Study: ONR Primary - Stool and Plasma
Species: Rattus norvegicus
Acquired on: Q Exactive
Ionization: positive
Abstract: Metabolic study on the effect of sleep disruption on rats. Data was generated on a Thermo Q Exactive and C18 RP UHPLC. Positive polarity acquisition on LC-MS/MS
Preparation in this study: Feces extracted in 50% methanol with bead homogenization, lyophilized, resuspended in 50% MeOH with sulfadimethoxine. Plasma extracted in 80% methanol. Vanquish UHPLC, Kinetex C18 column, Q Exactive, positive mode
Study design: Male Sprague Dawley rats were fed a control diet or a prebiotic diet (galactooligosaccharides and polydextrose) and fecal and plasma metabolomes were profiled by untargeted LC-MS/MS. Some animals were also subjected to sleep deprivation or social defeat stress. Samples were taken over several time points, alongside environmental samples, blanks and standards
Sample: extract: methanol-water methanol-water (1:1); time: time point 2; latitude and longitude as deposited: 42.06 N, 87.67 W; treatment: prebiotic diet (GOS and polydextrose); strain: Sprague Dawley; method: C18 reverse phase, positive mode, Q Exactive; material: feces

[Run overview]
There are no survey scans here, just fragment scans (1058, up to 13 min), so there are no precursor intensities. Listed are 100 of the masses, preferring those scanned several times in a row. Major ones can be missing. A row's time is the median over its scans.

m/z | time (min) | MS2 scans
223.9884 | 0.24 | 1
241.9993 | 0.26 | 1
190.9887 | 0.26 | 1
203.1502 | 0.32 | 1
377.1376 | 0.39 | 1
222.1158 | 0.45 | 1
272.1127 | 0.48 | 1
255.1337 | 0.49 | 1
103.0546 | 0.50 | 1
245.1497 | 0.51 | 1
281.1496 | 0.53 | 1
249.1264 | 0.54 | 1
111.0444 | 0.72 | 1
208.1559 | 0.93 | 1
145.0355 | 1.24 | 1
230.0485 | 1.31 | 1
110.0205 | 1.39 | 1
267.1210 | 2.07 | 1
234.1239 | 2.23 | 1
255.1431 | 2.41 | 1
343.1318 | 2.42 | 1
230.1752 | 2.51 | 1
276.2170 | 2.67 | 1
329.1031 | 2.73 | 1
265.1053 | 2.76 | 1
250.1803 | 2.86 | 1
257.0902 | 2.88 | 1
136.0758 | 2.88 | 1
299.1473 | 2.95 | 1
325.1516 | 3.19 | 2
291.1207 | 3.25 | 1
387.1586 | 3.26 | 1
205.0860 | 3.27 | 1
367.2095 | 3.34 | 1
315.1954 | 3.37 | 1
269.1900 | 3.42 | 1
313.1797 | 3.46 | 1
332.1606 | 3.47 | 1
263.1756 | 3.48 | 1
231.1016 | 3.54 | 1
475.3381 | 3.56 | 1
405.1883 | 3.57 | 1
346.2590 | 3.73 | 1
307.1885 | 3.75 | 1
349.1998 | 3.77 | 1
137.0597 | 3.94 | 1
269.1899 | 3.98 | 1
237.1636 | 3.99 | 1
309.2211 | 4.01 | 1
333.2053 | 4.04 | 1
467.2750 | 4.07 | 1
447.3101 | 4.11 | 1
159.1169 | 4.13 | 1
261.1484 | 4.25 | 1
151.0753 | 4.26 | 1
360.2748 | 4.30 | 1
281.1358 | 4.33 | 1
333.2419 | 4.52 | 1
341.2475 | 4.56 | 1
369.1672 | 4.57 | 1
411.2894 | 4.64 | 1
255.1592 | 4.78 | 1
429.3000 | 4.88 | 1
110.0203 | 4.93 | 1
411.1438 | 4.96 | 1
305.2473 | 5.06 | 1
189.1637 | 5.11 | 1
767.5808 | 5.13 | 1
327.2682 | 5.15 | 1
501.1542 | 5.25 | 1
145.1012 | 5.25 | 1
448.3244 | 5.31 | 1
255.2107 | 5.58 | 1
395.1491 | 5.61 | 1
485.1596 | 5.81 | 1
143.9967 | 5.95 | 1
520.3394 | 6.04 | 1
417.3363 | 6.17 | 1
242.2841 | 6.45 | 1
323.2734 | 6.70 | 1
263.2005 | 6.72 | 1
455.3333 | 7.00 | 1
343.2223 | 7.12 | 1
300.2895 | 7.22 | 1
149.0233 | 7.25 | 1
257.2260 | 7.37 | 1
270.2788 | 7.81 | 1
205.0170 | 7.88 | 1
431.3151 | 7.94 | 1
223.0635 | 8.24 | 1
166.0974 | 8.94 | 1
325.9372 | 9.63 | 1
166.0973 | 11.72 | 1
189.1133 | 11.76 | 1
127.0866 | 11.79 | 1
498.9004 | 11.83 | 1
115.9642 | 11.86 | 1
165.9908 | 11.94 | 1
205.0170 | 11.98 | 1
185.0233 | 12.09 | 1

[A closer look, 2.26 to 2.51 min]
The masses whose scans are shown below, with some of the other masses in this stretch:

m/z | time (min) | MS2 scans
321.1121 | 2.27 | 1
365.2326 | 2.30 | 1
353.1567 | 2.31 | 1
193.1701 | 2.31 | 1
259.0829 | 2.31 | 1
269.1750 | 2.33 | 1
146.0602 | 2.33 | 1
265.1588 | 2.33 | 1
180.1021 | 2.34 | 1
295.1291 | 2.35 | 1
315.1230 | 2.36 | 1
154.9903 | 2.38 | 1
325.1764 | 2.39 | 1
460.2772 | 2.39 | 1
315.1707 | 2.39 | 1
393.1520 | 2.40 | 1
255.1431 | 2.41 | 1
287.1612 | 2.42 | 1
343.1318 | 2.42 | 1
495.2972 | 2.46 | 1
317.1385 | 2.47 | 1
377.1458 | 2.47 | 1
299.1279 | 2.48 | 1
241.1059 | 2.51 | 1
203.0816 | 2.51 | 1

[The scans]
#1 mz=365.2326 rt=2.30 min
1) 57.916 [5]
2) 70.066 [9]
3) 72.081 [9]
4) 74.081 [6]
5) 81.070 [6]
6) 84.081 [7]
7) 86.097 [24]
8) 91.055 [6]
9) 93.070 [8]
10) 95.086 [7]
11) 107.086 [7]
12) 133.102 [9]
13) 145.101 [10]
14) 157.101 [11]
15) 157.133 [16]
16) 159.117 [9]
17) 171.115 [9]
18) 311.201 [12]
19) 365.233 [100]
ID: Losses from the precursor: 3 H2O to 311.201. Small ions: 159.117 C12H15+, 157.101 C12H13+, 145.101 C11H13+, 133.102 C10H13+, 107.086 C8H11+, 93.070 C7H9+, 86.097 C5H12N+, 84.081 C5H10N+, 81.070 C6H9+.

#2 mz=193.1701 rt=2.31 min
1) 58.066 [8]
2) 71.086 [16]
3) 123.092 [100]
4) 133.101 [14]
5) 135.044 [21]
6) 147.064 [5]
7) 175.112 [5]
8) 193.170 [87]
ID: Tentative composition C12H21N2+. Confidence 0.88.
Annotated peaks:
  193.170: C12H21N2+ (precursor)
  133.101: C10H13+
  123.092: C7H11N2+
  71.086: C5H11+
  58.066: C3H8N+

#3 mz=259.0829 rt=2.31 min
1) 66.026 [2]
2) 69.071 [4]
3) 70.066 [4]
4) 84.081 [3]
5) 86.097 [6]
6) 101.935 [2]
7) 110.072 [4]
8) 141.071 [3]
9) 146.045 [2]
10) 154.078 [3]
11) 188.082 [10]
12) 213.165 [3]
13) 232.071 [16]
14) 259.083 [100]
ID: Composition C12H11N4O3+; not identified further. This scan alone may not settle the call.

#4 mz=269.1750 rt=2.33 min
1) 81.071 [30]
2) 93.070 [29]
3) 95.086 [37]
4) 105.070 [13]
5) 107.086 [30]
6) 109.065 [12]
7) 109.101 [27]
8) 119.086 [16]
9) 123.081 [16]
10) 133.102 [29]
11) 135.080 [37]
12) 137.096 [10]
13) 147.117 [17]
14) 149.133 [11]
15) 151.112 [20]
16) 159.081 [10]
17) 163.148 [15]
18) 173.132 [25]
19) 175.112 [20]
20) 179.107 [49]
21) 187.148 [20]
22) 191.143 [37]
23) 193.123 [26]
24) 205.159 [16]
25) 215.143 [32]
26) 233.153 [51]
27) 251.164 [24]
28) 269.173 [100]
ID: Losses from the precursor: H2O to 251.164, 3 H2O to 215.143, CH2O2 + H2O to 205.159. Small ions: 163.148 C12H19+, 151.112 C10H15O+, 149.133 C11H17+, 147.117 C11H15+, 137.096 C9H13O+, 133.102 C10H13+, 123.081 C8H11O+, 119.086 C9H11+, 109.101 C8H13+, 109.065 C7H9O+, 107.086 C8H11+, 105.070 C8H9+, 95.086 C7H11+, 93.070 C7H9+.

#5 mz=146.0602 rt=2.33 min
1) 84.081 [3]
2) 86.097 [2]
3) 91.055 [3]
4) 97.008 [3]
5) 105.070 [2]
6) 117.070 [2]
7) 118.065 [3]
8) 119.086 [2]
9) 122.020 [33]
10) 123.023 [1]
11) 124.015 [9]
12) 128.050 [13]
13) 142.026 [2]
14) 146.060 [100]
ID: Composition C9H8NO+; not identified further.

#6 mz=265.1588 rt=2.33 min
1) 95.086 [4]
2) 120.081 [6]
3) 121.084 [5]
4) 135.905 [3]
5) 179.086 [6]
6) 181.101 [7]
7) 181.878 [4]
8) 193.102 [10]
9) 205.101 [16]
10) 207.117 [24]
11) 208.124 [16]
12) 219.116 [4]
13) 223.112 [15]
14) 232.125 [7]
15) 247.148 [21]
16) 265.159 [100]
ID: Losses from the precursor: H2O to 247.148, C3H6 to 223.112, C2H6O to 219.116. Small ions: 95.086 C7H11+.

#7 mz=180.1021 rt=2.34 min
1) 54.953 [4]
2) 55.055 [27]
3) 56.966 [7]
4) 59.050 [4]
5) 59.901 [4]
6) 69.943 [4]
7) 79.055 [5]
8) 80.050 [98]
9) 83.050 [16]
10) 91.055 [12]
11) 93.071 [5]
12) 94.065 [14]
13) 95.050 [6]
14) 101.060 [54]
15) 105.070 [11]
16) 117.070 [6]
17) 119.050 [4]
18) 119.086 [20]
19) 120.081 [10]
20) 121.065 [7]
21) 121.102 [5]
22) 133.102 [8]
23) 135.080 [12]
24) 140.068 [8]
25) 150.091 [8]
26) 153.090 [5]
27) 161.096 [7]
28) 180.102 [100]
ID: Composition C10H14NO2+; not identified further. Confidence 0.99.
Chance of each structure for C10H14NO2 [M]+:
  carboxybutylpyridinium, O=C(O)CCCC[n+]1ccccc1 0.23
  other 0.77
Annotated peaks:
  180.102: C10H14NO2+ (precursor)
  150.091: C9H12NO+
  135.080: C9H11O+
  121.102: C9H13+
  121.065: C8H9O+
  120.081: C8H10N+
  119.086: C9H11+
  119.050: C8H7O+
  117.070: C9H9+
  105.070: C8H9+
  101.060: C5H9O2+
  95.050: C6H7O+
  94.065: C6H8N+
  93.071: C7H9+
  91.055: C7H7+
  83.050: C5H7O+
  80.050: C5H6N+
  79.055: C6H7+
  59.050: C3H7O+
  55.055: C4H7+

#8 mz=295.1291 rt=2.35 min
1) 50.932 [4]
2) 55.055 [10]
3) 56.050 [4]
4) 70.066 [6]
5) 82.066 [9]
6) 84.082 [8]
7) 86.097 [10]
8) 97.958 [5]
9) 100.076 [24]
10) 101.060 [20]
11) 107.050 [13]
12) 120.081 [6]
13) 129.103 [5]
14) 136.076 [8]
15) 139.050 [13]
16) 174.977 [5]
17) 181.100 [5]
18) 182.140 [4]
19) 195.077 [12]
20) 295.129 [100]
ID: Tentative composition C14H19N2O5+. Confidence 0.69.
Annotated peaks:
  295.129: C14H19N2O5+ (precursor)
  195.077: C9H11N2O3+
  139.050: C6H7N2O2+
  136.076: C8H10NO+
  129.103: C6H13N2O+
  120.081: C8H10N+
  107.050: C7H7O+
  101.060: C5H9O2+
  100.076: C5H10NO+
  86.097: C5H12N+
  84.082: C5H10N+
  82.066: C5H8N+
  70.066: C4H8N+
  56.050: C3H6N+
  55.055: C4H7+

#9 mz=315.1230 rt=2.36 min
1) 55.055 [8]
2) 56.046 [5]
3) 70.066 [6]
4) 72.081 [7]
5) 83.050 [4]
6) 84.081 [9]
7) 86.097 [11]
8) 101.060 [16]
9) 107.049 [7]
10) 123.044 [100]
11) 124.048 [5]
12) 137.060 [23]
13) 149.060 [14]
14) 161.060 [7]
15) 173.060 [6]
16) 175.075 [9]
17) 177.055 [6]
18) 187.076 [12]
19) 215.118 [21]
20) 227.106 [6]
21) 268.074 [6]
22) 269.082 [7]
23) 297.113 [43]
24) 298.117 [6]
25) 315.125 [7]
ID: Losses from the precursor: H2O to 297.113. Small ions: 123.044 C7H7O2+, 107.049 C7H7O+, 101.060 C5H9O2+, 86.097 C5H12N+, 84.081 C5H10N+, 72.081 C4H10N+.

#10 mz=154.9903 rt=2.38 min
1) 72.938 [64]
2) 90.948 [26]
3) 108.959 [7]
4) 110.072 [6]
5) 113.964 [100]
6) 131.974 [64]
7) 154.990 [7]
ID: Reads as inorganic or metal-containing ion. Confidence 0.80.

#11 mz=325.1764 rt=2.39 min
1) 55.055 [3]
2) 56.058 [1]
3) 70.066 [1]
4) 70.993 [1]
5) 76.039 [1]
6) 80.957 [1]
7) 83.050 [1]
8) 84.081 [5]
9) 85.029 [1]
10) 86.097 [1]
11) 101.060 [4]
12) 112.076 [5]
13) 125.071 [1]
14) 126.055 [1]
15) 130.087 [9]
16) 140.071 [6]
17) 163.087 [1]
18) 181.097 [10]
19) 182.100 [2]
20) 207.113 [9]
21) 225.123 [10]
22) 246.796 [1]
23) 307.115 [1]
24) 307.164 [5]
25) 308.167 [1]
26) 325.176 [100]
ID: Tentative composition C16H25N2O5+. Confidence 0.56.
Annotated peaks:
  325.176: C16H25N2O5+ (precursor)
  225.123: C11H17N2O3+
  207.113: C11H15N2O2+
  181.097: C9H13N2O2+
  163.087: C9H11N2O+
  140.071: C7H10NO2+
  130.087: C6H12NO2+
  126.055: C6H8NO2+
  125.071: C6H9N2O+
  112.076: C6H10NO+
  101.060: C5H9O2+
  86.097: C5H12N+
  85.029: C4H5O2+
  84.081: C5H10N+
  83.050: C5H7O+
  76.039: C2H6NO2+
  70.066: C4H8N+
  55.055: C4H7+

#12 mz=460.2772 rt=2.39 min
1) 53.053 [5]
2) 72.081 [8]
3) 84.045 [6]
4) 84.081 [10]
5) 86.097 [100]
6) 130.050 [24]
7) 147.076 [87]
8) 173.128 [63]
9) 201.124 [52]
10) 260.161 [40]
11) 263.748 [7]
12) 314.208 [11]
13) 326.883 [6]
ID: C20H38N5O7+; most likely C20H37N5O7 as [M+H]+. No structure assigned. Confidence 0.99.
Annotated peaks:
  314.208: C15H28N3O4+
  260.161: C11H22N3O4+
  201.124: C9H17N2O3+
  173.128: C8H17N2O2+
  147.076: C5H11N2O3+
  130.050: C5H8NO3+
  86.097: C5H12N+
  84.081: C5H10N+
  84.045: C4H6NO+
  72.081: C4H10N+

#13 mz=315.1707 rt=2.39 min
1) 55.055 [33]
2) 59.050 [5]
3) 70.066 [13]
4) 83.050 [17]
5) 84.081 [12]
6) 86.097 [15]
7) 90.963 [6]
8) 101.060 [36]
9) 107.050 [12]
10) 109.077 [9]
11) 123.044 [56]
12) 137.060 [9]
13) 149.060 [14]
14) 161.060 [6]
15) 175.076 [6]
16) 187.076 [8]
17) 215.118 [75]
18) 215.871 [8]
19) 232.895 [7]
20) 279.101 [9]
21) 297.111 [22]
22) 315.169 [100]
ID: Tentative composition C18H23N2O3+. Confidence 0.70.
Annotated peaks:
  315.169: C18H23N2O3+ (precursor)
  215.118: C13H15N2O+
  187.076: C12H11O2+
  175.076: C11H11O2+
  161.060: C10H9O2+
  149.060: C9H9O2+
  137.060: C8H9O2+
  123.044: C7H7O2+
  109.077: C6H9N2+
  107.050: C7H7O+
  101.060: C5H9O2+
  86.097: C5H12N+
  84.081: C5H10N+
  83.050: C5H7O+
  70.066: C4H8N+
  59.050: C3H7O+
  55.055: C4H7+

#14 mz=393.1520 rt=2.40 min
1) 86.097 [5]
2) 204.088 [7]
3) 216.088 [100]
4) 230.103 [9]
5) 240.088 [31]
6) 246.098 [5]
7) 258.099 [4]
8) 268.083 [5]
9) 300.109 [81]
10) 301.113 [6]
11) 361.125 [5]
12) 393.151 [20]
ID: Tentatively COC(=O)NC(C(=O)OC)C(O)Cc1c(C)nc2n(C)c3nc[nH]c3c(=O)n12 (C16H20N6O6, [M+H]+). Confidence 0.67.
Chance of each structure for C16H20N6O6 [M+H]+:
  COC(=O)NC(C(=O)OC)C(O)Cc1c(C)nc2n(C)c3nc[nH]c3c(=O)n12 0.67
  COC(=O)NC(CC(O)c1c(C)nc2n(C)c3nc[nH]c3c(=O)n12)C(=O)OC (in silico) 0.03
  other 0.30
Annotated peaks:
  393.151: C16H21N6O6+ (precursor)
  361.125: C15H17N6O5+
  300.109: C14H14N5O3+
  268.083: C13H10N5O2+
  258.099: C12H12N5O2+
  216.088: C10H10N5O+
  204.088: C9H10N5O+
  86.097: C5H12N+

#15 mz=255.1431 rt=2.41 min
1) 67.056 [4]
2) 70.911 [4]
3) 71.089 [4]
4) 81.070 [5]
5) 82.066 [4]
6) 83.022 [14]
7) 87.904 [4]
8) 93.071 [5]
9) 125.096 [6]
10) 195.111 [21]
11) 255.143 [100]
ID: Small ions: 125.096 C8H13O+, 82.066 C5H8N+, 81.070 C6H9+.

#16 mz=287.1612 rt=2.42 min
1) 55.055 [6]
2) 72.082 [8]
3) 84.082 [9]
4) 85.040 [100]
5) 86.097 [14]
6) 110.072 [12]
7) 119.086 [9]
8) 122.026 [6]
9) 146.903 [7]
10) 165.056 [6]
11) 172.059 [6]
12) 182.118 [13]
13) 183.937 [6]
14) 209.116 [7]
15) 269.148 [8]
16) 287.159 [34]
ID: Small ions: 119.086 C9H11+, 110.072 C5H8N3+, 86.097 C5H12N+, 85.040 C3H5N2O+, 55.055 C4H7+. Tentative formulas, best first: C14H19N6O+ 0.27.

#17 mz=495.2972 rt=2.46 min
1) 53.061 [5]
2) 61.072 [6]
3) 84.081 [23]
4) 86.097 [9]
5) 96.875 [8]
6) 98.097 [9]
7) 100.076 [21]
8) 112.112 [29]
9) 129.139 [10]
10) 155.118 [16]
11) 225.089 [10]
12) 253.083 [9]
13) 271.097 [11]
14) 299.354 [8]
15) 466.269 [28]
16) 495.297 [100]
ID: C28H39N4O4+; most likely C28H38N4O4 as [M+H]+. No structure assigned. Confidence 0.90.
Chance of each structure for C28H38N4O4 [M+H]+:
  O=C1CC2NCCCNCCCCN(CCCN1)C(=O)CCc1ccc(O)c(c1)Oc1ccc2cc1 (in silico) 0.13
  O=C1CC(c2ccc(O)cc2)NCCCNCCCCN(C(=O)C=Cc2ccc(O)cc2)CCCN1 0.03
  other 0.84
Annotated peaks:
  495.297: C28H39N4O4+ (precursor)
  466.269: C27H36N3O4+
  271.097: C16H15O4+
  225.089: C13H11N3O+•
  155.118: C8H15N2O+
  129.139: C7H17N2+
  112.112: C7H14N+
  100.076: C5H10NO+
  98.097: C6H12N+
  86.097: C5H12N+
  84.081: C5H10N+

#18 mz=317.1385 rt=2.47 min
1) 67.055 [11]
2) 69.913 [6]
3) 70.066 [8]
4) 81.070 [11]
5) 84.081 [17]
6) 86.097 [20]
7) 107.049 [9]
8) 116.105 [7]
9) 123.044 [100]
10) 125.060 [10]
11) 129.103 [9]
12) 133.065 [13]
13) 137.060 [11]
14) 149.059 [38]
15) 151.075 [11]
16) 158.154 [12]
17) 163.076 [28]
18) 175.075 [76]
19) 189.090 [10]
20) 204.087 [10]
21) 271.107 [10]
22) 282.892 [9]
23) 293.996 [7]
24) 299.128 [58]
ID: Losses from the precursor: H2O to 299.128. Small ions: 158.154 C9H20NO+, 129.103 C6H13N2O+, 125.060 C7H9O2+, 123.044 C7H7O2+, 107.049 C7H7O+, 86.097 C5H12N+, 84.081 C5H10N+, 81.070 C6H9+.

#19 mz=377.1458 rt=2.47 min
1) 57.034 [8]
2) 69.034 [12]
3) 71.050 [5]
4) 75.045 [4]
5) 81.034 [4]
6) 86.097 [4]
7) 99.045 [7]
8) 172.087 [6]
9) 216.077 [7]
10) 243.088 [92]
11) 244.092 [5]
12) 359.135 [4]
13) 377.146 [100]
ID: Level 2: Riboflavin | C17H20N4O6 | [M+H]+ | c12nc(=O)[nH]c(=O)c-1nc1cc(C)c(C)cc1n2CC(O)C(O)C(O)CO.
Annotated peaks:
  377.146: C17H21N4O6+ (precursor)
  359.135: C17H19N4O5+
  216.077: C11H10N3O2+
  172.087: C10H10N3+
  99.045: C5H7O2+
  81.034: C5H5O+
  75.045: C3H7O2+
  71.050: C4H7O+
  69.034: C4H5O+
  57.034: C3H5O+

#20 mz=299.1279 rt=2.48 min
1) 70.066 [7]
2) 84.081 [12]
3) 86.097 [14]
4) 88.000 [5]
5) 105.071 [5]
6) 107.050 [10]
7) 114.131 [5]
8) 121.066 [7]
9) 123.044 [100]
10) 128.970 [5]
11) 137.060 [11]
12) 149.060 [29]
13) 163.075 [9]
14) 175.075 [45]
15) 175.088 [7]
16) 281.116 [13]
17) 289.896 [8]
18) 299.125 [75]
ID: Small ions: 123.044 C7H7O2+, 121.066 C8H9O+, 107.050 C7H7O+, 105.071 C8H9+, 86.097 C5H12N+, 84.081 C5H10N+.

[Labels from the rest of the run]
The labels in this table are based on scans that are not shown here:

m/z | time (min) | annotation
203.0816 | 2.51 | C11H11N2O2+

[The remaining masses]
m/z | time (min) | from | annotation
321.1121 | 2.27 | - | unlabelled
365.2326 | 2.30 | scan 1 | unlabelled
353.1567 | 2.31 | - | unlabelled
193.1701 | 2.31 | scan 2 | tentatively C12H21N2+
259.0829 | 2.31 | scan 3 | probably C12H11N4O3+
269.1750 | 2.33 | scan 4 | unlabelled
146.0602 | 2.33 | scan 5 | probably C9H8NO+
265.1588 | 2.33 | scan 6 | unlabelled
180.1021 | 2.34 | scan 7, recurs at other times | C10H14NO2+ (perhaps background, or a peak's tail)
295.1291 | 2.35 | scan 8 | tentatively C14H19N2O5+
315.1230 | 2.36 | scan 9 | unlabelled
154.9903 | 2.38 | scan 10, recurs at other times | probably an inorganic or metal-containing ion (perhaps background, or a peak's tail)
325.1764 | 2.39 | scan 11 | tentatively C16H25N2O5+
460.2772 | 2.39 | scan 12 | probably C20H37N5O7 [M+H]+
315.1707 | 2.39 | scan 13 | tentatively C18H23N2O3+
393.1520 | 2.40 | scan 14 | tentatively COC(=O)NC(C(=O)OC)C(O)Cc1c(C)nc2n(C)c3nc[nH]c3c(=O)n12, C16H20N6O6 [M+H]+
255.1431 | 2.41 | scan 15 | unlabelled
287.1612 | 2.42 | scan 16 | unlabelled
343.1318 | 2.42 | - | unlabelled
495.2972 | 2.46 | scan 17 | probably C28H38N4O4 [M+H]+
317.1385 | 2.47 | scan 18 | unlabelled
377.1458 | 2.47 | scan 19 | putatively Riboflavin, C17H20N4O6 [M+H]+
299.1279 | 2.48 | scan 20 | unlabelled
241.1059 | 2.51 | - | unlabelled